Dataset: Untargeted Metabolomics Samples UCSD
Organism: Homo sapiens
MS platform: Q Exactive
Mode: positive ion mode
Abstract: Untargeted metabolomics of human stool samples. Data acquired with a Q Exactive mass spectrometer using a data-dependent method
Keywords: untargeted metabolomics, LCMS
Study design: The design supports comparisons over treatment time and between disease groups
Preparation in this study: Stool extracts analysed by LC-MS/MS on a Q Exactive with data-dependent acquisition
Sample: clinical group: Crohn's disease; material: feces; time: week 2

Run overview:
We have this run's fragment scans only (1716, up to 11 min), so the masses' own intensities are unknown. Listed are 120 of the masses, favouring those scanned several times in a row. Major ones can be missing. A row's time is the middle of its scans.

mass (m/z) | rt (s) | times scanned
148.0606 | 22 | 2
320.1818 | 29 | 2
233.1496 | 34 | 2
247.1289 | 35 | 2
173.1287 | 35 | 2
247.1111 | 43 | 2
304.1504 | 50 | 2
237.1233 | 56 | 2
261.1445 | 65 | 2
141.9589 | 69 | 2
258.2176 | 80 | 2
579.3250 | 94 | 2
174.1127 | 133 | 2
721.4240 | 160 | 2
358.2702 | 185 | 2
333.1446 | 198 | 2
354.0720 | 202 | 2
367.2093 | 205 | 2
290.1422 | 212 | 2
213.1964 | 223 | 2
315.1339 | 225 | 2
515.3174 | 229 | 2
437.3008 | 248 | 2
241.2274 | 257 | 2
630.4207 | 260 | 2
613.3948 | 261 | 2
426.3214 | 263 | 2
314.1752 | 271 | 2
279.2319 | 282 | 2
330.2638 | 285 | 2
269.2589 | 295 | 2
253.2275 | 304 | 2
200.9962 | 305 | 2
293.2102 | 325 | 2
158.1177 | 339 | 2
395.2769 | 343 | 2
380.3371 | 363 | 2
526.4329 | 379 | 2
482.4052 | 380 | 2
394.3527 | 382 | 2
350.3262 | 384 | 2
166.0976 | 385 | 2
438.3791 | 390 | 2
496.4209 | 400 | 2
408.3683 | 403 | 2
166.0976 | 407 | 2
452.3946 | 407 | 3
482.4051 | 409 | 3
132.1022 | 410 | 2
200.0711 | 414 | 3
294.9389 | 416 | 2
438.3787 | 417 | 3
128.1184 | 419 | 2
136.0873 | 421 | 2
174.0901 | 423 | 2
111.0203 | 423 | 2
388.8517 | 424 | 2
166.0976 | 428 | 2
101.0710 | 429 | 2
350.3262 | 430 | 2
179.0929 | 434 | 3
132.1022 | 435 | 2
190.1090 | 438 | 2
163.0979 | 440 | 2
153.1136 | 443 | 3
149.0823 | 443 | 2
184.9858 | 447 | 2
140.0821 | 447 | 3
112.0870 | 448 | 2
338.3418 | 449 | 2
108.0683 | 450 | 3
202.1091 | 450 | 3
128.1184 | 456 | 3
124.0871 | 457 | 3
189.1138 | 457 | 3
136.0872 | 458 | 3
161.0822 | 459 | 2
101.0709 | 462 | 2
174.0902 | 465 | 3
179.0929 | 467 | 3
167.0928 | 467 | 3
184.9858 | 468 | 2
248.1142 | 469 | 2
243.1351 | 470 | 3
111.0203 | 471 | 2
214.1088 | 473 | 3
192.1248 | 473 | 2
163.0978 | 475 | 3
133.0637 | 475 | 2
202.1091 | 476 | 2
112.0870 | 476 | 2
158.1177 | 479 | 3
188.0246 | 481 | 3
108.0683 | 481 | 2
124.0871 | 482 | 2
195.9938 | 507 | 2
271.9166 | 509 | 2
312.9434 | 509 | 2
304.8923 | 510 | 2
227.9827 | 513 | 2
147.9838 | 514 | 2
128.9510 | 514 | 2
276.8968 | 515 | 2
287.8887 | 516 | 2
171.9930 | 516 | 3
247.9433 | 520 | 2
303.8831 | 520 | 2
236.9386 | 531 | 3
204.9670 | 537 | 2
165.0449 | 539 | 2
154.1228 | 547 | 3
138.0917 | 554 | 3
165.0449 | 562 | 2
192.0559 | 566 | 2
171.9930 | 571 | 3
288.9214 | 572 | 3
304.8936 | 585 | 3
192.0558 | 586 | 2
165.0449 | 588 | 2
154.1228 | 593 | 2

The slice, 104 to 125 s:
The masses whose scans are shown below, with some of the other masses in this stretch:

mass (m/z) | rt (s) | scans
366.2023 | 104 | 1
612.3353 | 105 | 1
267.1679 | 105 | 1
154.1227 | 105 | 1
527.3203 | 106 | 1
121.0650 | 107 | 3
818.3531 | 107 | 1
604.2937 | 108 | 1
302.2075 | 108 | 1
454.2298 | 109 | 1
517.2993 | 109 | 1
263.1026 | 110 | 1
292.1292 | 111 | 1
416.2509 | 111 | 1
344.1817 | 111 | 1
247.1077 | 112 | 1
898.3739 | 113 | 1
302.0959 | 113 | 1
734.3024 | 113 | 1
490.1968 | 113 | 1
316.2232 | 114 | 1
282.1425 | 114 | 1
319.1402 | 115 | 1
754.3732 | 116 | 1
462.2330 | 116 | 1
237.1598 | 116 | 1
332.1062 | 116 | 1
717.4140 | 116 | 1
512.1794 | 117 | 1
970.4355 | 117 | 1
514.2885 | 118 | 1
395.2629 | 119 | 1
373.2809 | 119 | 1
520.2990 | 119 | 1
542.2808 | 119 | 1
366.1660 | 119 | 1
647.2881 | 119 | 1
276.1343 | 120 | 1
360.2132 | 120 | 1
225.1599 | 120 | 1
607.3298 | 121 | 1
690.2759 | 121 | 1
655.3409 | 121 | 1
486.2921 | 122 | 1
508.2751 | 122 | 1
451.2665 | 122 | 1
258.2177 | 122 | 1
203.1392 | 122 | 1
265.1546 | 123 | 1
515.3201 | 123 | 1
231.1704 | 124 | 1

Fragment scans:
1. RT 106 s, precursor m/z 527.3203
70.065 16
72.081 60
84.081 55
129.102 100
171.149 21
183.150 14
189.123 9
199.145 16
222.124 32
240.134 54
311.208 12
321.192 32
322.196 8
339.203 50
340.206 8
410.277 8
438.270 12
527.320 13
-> Fragments with one fitting formula: 171.149 C9H19N2O+, 129.102 C6H13N2O+, 84.081 C5H10N+, 72.081 C4H10N+, 70.065 C4H8N+. Ranked ion formulas (unconfirmed): C24H43N6O7+, score 0.31. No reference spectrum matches.

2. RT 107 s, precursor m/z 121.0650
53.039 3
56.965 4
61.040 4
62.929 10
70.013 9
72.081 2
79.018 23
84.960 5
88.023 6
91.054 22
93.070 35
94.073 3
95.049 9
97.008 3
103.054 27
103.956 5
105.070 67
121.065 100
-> Ion formula C8H9O+; adduct and structure open.
Assigned peaks: 53.039 C4H5+ loss of C4H4O; 79.018 C5H3O+ loss of C3H6; 91.054 C7H7+ loss of CH2O; 93.070 C7H9+ loss of CO; 95.049 C6H7O+ loss of C2H2; 103.054 C8H7+ loss of H2O; 121.065 C8H9O+ (precursor)

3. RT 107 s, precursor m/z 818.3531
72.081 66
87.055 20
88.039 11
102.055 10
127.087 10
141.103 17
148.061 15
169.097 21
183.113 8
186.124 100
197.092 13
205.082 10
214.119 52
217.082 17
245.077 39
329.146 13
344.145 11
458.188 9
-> Fragments with one fitting formula: 169.097 C8H13N2O2+, 148.061 C5H10NO4+, 141.103 C7H13N2O+, 127.087 C6H11N2O+, 102.055 C4H8NO2+, 88.039 C3H6NO2+, 87.055 C3H7N2O+, 72.081 C4H10N+. Formula: undetermined. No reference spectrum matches.

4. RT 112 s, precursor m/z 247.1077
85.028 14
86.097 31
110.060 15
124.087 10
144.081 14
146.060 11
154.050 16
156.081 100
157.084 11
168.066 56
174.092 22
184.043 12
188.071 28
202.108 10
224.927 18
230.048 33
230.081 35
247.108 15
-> Likely formula C13H14N2O3 ([M+H]+, ion C13H15N2O3+).
Chance of each structure for C13H14N2O3 [M+H]+: O=C(O)C1Cc2c([nH]c3ccccc23)C(CO)N1 0.20; other 0.80
Assigned peaks: 85.028 C4H5O2+; 110.060 C6H8NO+; 144.081 C10H10N+; 146.060 C9H8NO+; 154.050 C7H8NO3+ loss of C6H7N; 156.081 C11H10N+ loss of C2H5NO3; 168.066 C8H10NO3+ loss of C5H5N; 174.092 C11H12NO+ loss of C2H3NO2; 188.071 C11H10NO2+ loss of C2H5NO; 230.081 C13H12NO3+ loss of NH3; 247.108 C13H15N2O3+ (precursor)

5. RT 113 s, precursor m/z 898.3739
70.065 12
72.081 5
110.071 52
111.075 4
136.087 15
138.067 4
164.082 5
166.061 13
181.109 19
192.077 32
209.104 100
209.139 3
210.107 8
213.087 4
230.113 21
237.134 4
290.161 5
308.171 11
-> Fragments with one fitting formula: 136.087 C7H10N3+, 110.071 C5H8N3+, 70.065 C4H8N+. Formula: undetermined. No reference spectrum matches.

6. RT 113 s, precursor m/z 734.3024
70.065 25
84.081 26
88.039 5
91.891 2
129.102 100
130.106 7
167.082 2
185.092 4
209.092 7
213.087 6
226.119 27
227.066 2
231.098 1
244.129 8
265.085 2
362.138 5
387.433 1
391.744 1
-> Ion formula C29H48N7O13S+; adduct and structure open.
Assigned peaks: 70.065 C4H8N+; 84.081 C5H10N+; 88.039 C3H6NO2+; 129.102 C6H13N2O+; 185.092 C8H13N2O3+; 209.092 C10H13N2O3+; 213.087 C9H13N2O4+; 226.119 C10H16N3O3+; 244.129 C10H18N3O4+

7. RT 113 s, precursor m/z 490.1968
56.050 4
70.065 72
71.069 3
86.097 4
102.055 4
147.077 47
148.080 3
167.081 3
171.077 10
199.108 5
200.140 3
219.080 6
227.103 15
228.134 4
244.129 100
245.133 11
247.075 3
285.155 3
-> Ion formula C19H32N5O8S+; adduct and structure open.
Assigned peaks: 56.050 C3H6N+; 70.065 C4H8N+; 86.097 C5H12N+; 102.055 C4H8NO2+; 147.077 C5H11N2O3+; 171.077 C7H11N2O3+; 199.108 C9H15N2O3+; 219.080 C8H15N2O3S+; 227.103 C10H15N2O4+; 228.134 C10H18N3O3+; 244.129 C10H18N3O4+

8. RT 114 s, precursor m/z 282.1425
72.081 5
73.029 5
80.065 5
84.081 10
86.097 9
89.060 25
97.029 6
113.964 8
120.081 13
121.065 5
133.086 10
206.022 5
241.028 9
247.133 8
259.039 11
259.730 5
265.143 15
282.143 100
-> Likely formula C11H21N3O4 ([M+Na]+, ion C11H21N3NaO4+). Class: Carboxylic acids and derivatives. Another ion of the same compound would help confirm this.
Assigned peaks: 72.081 C4H10N+; 73.029 C3H5O2+; 84.081 C5H10N+; 86.097 C5H12N+; 89.060 C4H9O2+; 97.029 C5H5O2+; 120.081 C8H10N+; 121.065 C8H9O+; 133.086 C6H13O3+; 282.143 C11H21N3NaO4+ (precursor)

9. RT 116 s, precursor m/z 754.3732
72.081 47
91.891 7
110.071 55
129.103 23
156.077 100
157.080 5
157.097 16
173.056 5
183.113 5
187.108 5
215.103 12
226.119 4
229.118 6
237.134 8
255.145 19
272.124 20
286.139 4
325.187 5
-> Fragments with one fitting formula: 157.097 C7H13N2O2+, 156.077 C6H10N3O2+, 129.103 C6H13N2O+, 110.071 C5H8N3+, 72.081 C4H10N+. Formula: undetermined. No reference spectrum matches.

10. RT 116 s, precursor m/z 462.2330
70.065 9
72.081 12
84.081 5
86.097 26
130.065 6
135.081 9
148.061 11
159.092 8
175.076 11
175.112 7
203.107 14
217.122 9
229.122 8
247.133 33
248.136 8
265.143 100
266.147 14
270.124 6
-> Ion formula C21H36NO10+; adduct and structure open.
Assigned peaks: 135.081 C9H11O+; 175.076 C11H11O2+; 175.112 C12H15O+; 203.107 C13H15O2+; 217.122 C14H17O2+; 229.122 C15H17O2+; 247.133 C15H19O3+; 265.143 C15H21O4+

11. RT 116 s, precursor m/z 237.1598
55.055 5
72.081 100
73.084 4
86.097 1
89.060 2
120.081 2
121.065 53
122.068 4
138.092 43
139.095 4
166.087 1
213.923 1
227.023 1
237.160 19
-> Likely formula C13H20N2O2 ([M+H]+, ion C13H21N2O2+).
Chance of each structure for C13H20N2O2 [M+H]+: 2-amino-N-[2-(4-hydroxyphenyl)ethyl]-3-methylbutanamide, CC(C)C(N)C(=O)NCCc1ccc(O)cc1 (in silico) 0.20; other 0.80
Assigned peaks: 55.055 C4H7+; 72.081 C4H10N+; 121.065 C8H9O+; 138.092 C8H12NO+ loss of C5H9NO; 237.160 C13H21N2O2+ (precursor)

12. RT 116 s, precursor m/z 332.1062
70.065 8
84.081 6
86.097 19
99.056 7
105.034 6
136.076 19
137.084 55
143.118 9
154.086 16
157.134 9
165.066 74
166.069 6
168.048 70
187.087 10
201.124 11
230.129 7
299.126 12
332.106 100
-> Likely formula C16H17N3O3S ([M+H]+, ion C16H18N3O3S+).
Chance of each structure for C16H17N3O3S [M+H]+: COc1ccc2nc(SCc3[nH]cc(C)c(=O)c3C)[nH]c2c1O (in silico) 0.11; other 0.89
Assigned peaks: 70.065 C4H8N+; 84.081 C5H10N+; 86.097 C5H12N+; 99.056 C4H7N2O+; 105.034 C7H5O+; 136.076 C8H10NO+; 137.084 C8H11NO+•; 154.086 C8H12NO2+; 165.066 C8H9N2O2+; 168.048 C8H10NOS+; 187.087 C11H11N2O+; 230.129 C13H16N3O+; 299.126 C16H17N3O3+•; 332.106 C16H18N3O3S+ (precursor)

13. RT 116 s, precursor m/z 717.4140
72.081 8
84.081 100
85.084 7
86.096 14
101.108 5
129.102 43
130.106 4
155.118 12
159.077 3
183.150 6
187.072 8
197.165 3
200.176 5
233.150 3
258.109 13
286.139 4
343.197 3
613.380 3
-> Fragments with one fitting formula: 155.118 C8H15N2O+, 129.102 C6H13N2O+, 101.108 C5H13N2+, 86.096 C5H12N+, 84.081 C5H10N+, 72.081 C4H10N+. Formula: undetermined. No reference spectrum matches.

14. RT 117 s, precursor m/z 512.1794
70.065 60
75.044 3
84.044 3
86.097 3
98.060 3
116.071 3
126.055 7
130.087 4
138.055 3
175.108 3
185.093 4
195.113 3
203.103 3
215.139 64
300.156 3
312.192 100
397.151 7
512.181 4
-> Likely formula C19H31N5O8S ([M+Na]+, ion C19H31N5NaO8S+). Another ion of the same compound would help confirm this.
Assigned peaks: 70.065 C4H8N+; 126.055 C6H8NO2+; 185.093 C8H13N2O3+; 215.139 C10H19N2O3+; 312.192 C15H26N3O4+; 397.151 C15H26N4NaO5S+; 512.181 C19H31N5NaO8S+ (precursor)

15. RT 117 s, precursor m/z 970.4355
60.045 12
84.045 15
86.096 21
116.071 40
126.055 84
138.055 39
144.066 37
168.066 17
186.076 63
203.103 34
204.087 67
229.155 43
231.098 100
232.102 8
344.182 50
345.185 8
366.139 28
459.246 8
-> Fragments with one fitting formula: 168.066 C8H10NO3+, 144.066 C6H10NO3+, 138.055 C7H8NO2+, 126.055 C6H8NO2+, 116.071 C5H10NO2+, 86.096 C5H12N+, 84.045 C4H6NO+, 60.045 C2H6NO+. Formula: undetermined. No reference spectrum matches.

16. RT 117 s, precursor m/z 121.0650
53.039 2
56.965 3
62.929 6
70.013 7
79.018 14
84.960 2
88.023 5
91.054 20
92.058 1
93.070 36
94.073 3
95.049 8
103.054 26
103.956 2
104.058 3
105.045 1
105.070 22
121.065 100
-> Ion formula C8H9O+; adduct and structure open.
Assigned peaks: 53.039 C4H5+ loss of C4H4O; 79.018 C5H3O+ loss of C3H6; 91.054 C7H7+ loss of CH2O; 93.070 C7H9+ loss of CO; 95.049 C6H7O+ loss of C2H2; 103.054 C8H7+ loss of H2O; 121.065 C8H9O+ (precursor)

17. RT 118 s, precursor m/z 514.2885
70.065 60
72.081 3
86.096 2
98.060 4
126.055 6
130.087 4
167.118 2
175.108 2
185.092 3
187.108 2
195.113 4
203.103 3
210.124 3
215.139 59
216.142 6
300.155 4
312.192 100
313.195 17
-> Likely formula C23H39N5O8 ([M+H]+, ion C23H40N5O8+).
Chance of each structure for C23H39N5O8 [M+H]+: CC(C)C(NC(=O)C1CCCN1C(=O)C1CCCN1C(=O)C(NC(=O)C(N)C(C)O)C(C)O)C(=O)O (in silico) 0.22; other 0.78
Assigned peaks: 70.065 C4H8N+; 126.055 C6H8NO2+; 130.087 C6H12NO2+; 215.139 C10H19N2O3+; 312.192 C15H26N3O4+

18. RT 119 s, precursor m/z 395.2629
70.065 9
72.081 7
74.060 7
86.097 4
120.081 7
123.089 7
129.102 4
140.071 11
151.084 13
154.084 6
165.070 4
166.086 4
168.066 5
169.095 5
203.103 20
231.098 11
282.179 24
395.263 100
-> Likely formula C18H36N4O4 ([M+Na]+, ion C18H36N4NaO4+). Class: Polypeptides. Another ion of the same compound would help confirm this.
Assigned peaks: 70.065 C4H8N+; 72.081 C4H10N+; 74.060 C3H8NO+; 86.097 C5H12N+; 120.081 C8H10N+; 123.089 C5H12N2Na+; 129.102 C6H13N2O+; 140.071 C7H10NO2+; 151.084 C6H12N2NaO+; 154.084 C6H13NNaO2+; 165.070 C13H9+; 166.086 C9H12NO2+; 168.066 C8H10NO3+; 169.095 C6H14N2NaO2+; 203.103 C8H15N2O4+; 282.179 C12H25N3NaO3+; 395.263 C18H36N4NaO4+ (precursor)

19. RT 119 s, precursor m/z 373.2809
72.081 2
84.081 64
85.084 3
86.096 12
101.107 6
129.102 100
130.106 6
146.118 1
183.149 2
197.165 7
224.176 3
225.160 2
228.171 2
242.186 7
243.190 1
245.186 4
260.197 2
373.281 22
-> Appears at about the same time as scan 18, and together they fit one molecule, C18H36N4O4, as [M+Na]+ there and [M+H]+ here. Tentatively Leu-Lys-Leu, CC(C)CC(N)C(=O)NC(CCCCN)C(=O)NC(CC(C)C)C(=O)O or a related isomer (C18H36N4O4, [M+H]+).
Assigned peaks: 84.081 C5H10N+; 86.096 C5H12N+; 101.107 C5H13N2+; 129.102 C6H13N2O+; 197.165 C11H21N2O+; 242.186 C12H24N3O2+; 245.186 C12H25N2O3+; 373.281 C18H37N4O4+ (precursor)

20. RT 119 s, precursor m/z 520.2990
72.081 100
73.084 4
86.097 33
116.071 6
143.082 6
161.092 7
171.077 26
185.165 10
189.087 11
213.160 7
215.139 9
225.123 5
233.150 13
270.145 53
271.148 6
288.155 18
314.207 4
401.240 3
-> Tentatively Seryl-Threonyl-Valyl-Leucyl-Threonine, CC(C)CC(NC(=O)C(NC(=O)C(NC(=O)C(N)CO)C(C)O)C(C)C)C(=O)NC(C(=O)O)C(C)O or a related isomer (C22H41N5O9, [M+H]+).
Assigned peaks: 72.081 C4H10N+; 86.097 C5H12N+; 116.071 C5H10NO2+; 143.082 C6H11N2O2+; 161.092 C6H13N2O3+; 171.077 C7H11N2O3+; 185.165 C10H21N2O+; 189.087 C7H13N2O4+; 213.160 C11H21N2O2+; 215.139 C10H19N2O3+; 225.123 C11H17N2O3+; 233.150 C10H21N2O4+; 270.145 C12H20N3O4+; 288.155 C12H22N3O5+

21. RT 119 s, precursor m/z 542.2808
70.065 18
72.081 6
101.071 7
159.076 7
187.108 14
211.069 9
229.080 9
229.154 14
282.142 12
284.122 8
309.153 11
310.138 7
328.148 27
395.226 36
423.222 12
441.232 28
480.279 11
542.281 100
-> Elutes with scan 20, and the two masses fit one molecule, C22H41N5O9, as [M+H]+ there and [M+Na]+ here. So this ion is probably C22H41N5NaO9+.
Chance of each structure for C22H41N5O9 [M+Na]+: Seryl-Threonyl-Valyl-Leucyl-Threonine, CC(C)CC(NC(=O)C(NC(=O)C(NC(=O)C(N)CO)C(C)O)C(C)C)C(=O)NC(C(=O)O)C(C)O 0.13; CCC(C)C(NC(=O)C(NC(=O)C(NC(=O)C(N)CO)C(C)O)C(C)C)C(=O)NC(C(=O)O)C(C)O (in silico) 0.04; other 0.83
Assigned peaks: 70.065 C4H8N+; 72.081 C4H10N+; 101.071 C4H9N2O+; 159.076 C6H11N2O3+; 187.108 C8H15N2O3+; 211.069 C7H12N2NaO4+; 229.080 C7H14N2NaO5+; 229.154 C11H21N2O3+; 282.142 C11H21N3NaO4+; 284.122 C10H19N3NaO5+; 309.153 C12H22N4NaO4+; 310.138 C12H21N3NaO5+; 328.148 C12H23N3NaO6+; 395.226 C17H32N4NaO5+; 423.222 C18H32N4NaO6+; 441.232 C18H34N4NaO7+; 480.279 C21H39N5NaO6+ loss of CH2O3; 542.281 C22H41N5NaO9+ (precursor)

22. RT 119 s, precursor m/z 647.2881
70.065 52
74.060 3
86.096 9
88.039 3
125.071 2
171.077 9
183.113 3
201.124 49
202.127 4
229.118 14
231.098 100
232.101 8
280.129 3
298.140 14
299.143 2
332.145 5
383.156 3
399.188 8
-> Likely formula C26H42N6O13 ([M+H]+, ion C26H43N6O13+).
Chance of each structure for C26H42N6O13 [M+H]+: CC(C)CC(NC(=O)C(N)CC(=O)O)C(=O)NC(CO)C(=O)NC(C(=O)N1CCCC1C(=O)NC(CC(=O)O)C(=O)O)C(C)O (in silico) 0.12; other 0.88
Assigned peaks: 70.065 C4H8N+; 86.096 C5H12N+; 171.077 C7H11N2O3+; 201.124 C9H17N2O3+; 229.118 C10H17N2O4+; 231.098 C9H15N2O5+; 298.140 C13H20N3O5+; 332.145 C13H22N3O7+

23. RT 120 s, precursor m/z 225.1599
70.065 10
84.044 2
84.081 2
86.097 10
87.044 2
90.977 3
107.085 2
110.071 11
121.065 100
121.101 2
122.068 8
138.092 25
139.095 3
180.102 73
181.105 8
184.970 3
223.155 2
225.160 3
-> Ion formula C12H21N2O2+; adduct and structure open.
Chance of each structure for C12H17NO2 [M+NH4]+: C4 0 N-Acyl Tyramine, CCCC(=O)NCCc1ccc(O)cc1 0.26; other 0.74
Assigned peaks: 70.065 C4H8N+; 86.097 C5H12N+; 121.065 C8H9O+; 138.092 C8H12NO+ loss of C4H9NO; 180.102 C10H14NO2+ loss of C2H7N

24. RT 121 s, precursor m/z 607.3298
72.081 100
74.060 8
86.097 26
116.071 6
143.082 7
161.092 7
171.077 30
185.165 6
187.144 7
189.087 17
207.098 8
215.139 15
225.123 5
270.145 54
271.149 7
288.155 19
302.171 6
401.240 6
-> Likely formula C25H46N6O11 ([M+H]+, ion C25H47N6O11+).
Assigned peaks: 72.081 C4H10N+; 74.060 C3H8NO+; 86.097 C5H12N+; 116.071 C5H10NO2+; 143.082 C6H11N2O2+; 161.092 C6H13N2O3+; 171.077 C7H11N2O3+; 185.165 C10H21N2O+; 187.144 C9H19N2O2+; 189.087 C7H13N2O4+; 207.098 C7H15N2O5+; 215.139 C10H19N2O3+; 225.123 C11H17N2O3+; 270.145 C12H20N3O4+; 288.155 C12H22N3O5+; 302.171 C13H24N3O5+

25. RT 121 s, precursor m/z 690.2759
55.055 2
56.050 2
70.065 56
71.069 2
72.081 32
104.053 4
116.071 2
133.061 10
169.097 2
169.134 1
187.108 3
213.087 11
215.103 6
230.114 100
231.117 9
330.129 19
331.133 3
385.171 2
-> Ion formula C27H44N7O12S+; adduct and structure open.
Assigned peaks: 70.065 C4H8N+; 72.081 C4H10N+; 133.061 C4H9N2O3+; 213.087 C9H13N2O4+; 215.103 C9H15N2O4+; 230.114 C9H16N3O4+; 330.129 C13H20N3O7+

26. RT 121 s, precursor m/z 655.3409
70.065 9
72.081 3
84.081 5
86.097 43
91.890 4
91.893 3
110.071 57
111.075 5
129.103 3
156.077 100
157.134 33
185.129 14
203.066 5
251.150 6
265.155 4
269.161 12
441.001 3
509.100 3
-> Likely formula C28H46N8O10 ([M+H]+, ion C28H47N8O10+).
Assigned peaks: 70.065 C4H8N+; 84.081 C5H10N+; 86.097 C5H12N+; 110.071 C5H8N3+; 156.077 C6H10N3O2+; 157.134 C8H17N2O+; 185.129 C9H17N2O2+; 203.066 C7H11N2O5+

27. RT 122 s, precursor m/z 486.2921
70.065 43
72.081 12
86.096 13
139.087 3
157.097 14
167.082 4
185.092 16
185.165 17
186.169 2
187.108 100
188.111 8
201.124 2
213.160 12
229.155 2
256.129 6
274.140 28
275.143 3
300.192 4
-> Likely formula C22H39N5O7 ([M+H]+, ion C22H40N5O7+).
Chance of each structure for C22H39N5O7 [M+H]+: CC(C)CC(NC(=O)C(N)C(C)C)C(=O)NC(CO)C(=O)N1CCCC1C(=O)NC(C)C(=O)O 0.11; CCC(C)C(NC(=O)C(N)C(C)C)C(=O)NC(CO)C(=O)N1CCCC1C(=O)NC(C)C(=O)O (in silico) 0.03; other 0.86
Assigned peaks: 70.065 C4H8N+; 72.081 C4H10N+; 86.096 C5H12N+; 157.097 C7H13N2O2+; 167.082 C8H11N2O2+; 185.092 C8H13N2O3+; 185.165 C10H21N2O+; 187.108 C8H15N2O3+; 213.160 C11H21N2O2+; 256.129 C11H18N3O4+; 274.140 C11H20N3O5+; 300.192 C14H26N3O4+

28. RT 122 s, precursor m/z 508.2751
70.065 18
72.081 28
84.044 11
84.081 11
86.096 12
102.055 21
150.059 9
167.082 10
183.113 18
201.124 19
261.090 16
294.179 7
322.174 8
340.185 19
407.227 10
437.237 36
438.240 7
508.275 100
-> Appears at about the same time as scan 27, and together they fit one molecule, C22H39N5O7, as [M+H]+ there and [M+Na]+ here. That would make the ion C22H39N5NaO7+.
Assigned peaks: 70.065 C4H8N+; 72.081 C4H10N+; 84.044 C4H6NO+; 84.081 C5H10N+; 86.096 C5H12N+; 102.055 C4H8NO2+; 167.082 C8H11N2O2+; 183.113 C9H15N2O2+; 201.124 C9H17N2O3+; 261.090 C16H11N3O+•; 294.179 C13H25N3NaO3+; 322.174 C14H25N3NaO4+; 340.185 C14H27N3NaO5+; 407.227 C18H32N4NaO5+; 437.237 C19H34N4NaO6+ loss of C3H5NO; 508.275 C22H39N5NaO7+ (precursor)

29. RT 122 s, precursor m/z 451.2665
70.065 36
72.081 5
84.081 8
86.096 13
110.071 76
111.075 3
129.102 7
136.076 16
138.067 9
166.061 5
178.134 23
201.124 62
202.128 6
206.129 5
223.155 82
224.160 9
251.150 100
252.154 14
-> Likely formula C21H34N6O5 ([M+H]+, ion C21H35N6O5+).
Assigned peaks: 70.065 C4H8N+; 72.081 C4H10N+; 84.081 C5H10N+; 86.096 C5H12N+; 110.071 C5H8N3+; 129.102 C6H13N2O+; 136.076 C8H10NO+; 138.067 C6H8N3O+; 166.061 C7H8N3O2+; 178.134 C10H16N3+; 201.124 C9H17N2O3+; 206.129 C11H16N3O+; 223.155 C11H19N4O+; 251.150 C12H19N4O2+

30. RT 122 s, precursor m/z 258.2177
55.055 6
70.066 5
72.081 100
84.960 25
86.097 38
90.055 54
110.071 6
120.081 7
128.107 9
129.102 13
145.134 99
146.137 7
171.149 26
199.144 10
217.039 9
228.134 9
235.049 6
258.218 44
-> Best ion formula, uncertain: C13H28N3O2+.
Assigned peaks: 55.055 C4H7+; 70.066 C4H8N+; 72.081 C4H10N+; 86.097 C5H12N+; 90.055 C3H8NO2+; 110.071 C5H8N3+; 120.081 C8H10N+; 128.107 C7H14NO+; 129.102 C6H13N2O+; 145.134 C7H17N2O+; 171.149 C9H19N2O+ loss of C4H9NO; 199.144 C10H19N2O2+ loss of C3H9N; 258.218 C13H28N3O2+ (precursor)

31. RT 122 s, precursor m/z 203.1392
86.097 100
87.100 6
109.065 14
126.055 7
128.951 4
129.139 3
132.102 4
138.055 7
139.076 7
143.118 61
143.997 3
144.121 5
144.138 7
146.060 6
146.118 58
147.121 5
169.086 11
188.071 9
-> Tentatively methyl (2S)-2-[(2-aminoacetyl)amino]-4-methylpentanoate, COC(=O)C(CC(C)C)NC(=O)CN or a related isomer (C9H18N2O3, [M+H]+).
Assigned peaks: 86.097 C5H12N+; 109.065 C7H9O+; 126.055 C6H8NO2+; 139.076 C8H11O2+; 143.118 C7H15N2O+ loss of C2H4O2; 144.138 C8H18NO+ loss of CHNO2; 146.118 C7H16NO2+ loss of C2H3NO

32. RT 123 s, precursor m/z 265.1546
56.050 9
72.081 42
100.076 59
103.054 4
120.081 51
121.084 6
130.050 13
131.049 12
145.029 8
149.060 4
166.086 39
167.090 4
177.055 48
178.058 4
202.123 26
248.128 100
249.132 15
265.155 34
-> Ion formula C14H21N2O3+; adduct and structure open.
Assigned peaks: 56.050 C3H6N+; 72.081 C4H10N+; 100.076 C5H10NO+; 103.054 C8H7+; 120.081 C8H10N+; 130.050 C5H8NO3+; 131.049 C9H7O+; 145.029 C9H5O2+; 149.060 C9H9O2+; 166.086 C9H12NO2+ loss of C5H9NO; 177.055 C10H9O3+ loss of C4H12N2; 202.123 C13H16NO+ loss of CH5NO2; 248.128 C14H18NO3+ loss of NH3; 265.155 C14H21N2O3+ (precursor)

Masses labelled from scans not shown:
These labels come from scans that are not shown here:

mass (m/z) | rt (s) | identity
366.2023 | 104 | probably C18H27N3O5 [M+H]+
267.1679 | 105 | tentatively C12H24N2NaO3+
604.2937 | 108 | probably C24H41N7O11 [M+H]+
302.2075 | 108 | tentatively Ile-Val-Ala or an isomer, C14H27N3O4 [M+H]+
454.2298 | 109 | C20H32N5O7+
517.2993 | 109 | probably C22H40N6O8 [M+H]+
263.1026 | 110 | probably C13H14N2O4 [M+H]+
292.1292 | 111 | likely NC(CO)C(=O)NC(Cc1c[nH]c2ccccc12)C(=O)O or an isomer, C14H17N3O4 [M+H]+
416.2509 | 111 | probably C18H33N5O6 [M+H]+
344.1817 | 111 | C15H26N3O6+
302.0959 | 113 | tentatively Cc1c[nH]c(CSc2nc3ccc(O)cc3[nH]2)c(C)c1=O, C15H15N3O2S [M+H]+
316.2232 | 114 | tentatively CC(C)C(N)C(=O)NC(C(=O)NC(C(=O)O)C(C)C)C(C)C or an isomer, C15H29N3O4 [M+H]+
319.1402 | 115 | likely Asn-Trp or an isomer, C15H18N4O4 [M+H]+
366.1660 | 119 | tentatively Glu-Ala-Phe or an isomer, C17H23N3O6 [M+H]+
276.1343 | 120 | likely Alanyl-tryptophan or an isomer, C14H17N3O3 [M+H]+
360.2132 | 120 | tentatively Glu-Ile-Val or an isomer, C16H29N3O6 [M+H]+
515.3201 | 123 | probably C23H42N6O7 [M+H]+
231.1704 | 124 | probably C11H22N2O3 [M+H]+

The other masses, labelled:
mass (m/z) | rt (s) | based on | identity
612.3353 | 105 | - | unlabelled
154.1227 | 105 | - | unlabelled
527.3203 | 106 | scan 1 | unlabelled
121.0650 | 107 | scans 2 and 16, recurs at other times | C8H9O+ (perhaps background, or a peak's tail)
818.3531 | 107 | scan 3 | unlabelled
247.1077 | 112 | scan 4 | probably C13H14N2O3 [M+H]+
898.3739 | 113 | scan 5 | unlabelled
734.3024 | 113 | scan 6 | C29H48N7O13S+
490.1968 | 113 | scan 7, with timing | probably [M+H]+ of the molecule that gives 512.1794 (C19H31N5O8S)
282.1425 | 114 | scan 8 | probably C11H21N3O4 [M+Na]+
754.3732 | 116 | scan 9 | unlabelled
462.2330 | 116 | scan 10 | C21H36NO10+
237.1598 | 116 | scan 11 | probably C13H20N2O2 [M+H]+
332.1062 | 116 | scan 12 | probably C16H17N3O3S [M+H]+
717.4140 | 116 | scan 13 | unlabelled
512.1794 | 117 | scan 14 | probably C19H31N5O8S [M+Na]+
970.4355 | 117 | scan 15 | unlabelled
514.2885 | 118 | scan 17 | probably C23H39N5O8 [M+H]+
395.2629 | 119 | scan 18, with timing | probably [M+Na]+ of the molecule that gives 373.2809 (tentatively Leu-Lys-Leu or an isomer)
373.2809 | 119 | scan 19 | tentatively Leu-Lys-Leu or an isomer, C18H36N4O4 [M+H]+
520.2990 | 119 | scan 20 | tentatively Seryl-Threonyl-Valyl-Leucyl-Threonine or an isomer, C22H41N5O9 [M+H]+
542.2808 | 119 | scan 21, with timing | probably [M+Na]+ of the molecule that gives 520.2990 (tentatively Seryl-Threonyl-Valyl-Leucyl-Threonine or an isomer)
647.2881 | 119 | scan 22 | probably C26H42N6O13 [M+H]+
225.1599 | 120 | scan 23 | C12H21N2O2+
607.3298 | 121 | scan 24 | probably C25H46N6O11 [M+H]+
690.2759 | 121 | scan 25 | C27H44N7O12S+
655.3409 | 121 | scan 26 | probably C28H46N8O10 [M+H]+
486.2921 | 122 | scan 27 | probably C22H39N5O7 [M+H]+
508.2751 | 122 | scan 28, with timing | probably [M+Na]+ of the molecule that gives 486.2921 (C22H39N5O7)
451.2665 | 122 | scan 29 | probably C21H34N6O5 [M+H]+
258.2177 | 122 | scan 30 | tentatively C13H28N3O2+
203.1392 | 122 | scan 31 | tentatively methyl (2S)-2-[(2-aminoacetyl)amino]-4-methylpentanoate or an isomer, C9H18N2O3 [M+H]+
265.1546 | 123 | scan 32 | C14H21N2O3+

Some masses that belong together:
- At 117 s, 2 masses probably come from one molecule, C19H31N5O8S: 512.1794 [M+Na]+ and 490.1968 [M+H]+.
- At 119 s, 2 masses probably come from one molecule, tentatively Leu-Lys-Leu or an isomer (C18H36N4O4): 373.2809 [M+H]+ and 395.2629 [M+Na]+.
- At 119 s, 2 masses probably come from one molecule, tentatively Seryl-Threonyl-Valyl-Leucyl-Threonine or an isomer (C22H41N5O9): 520.2990 [M+H]+ and 542.2808 [M+Na]+.
- At 122 s, 2 masses probably come from one molecule, C22H39N5O7: 486.2921 [M+H]+ and 508.2751 [M+Na]+.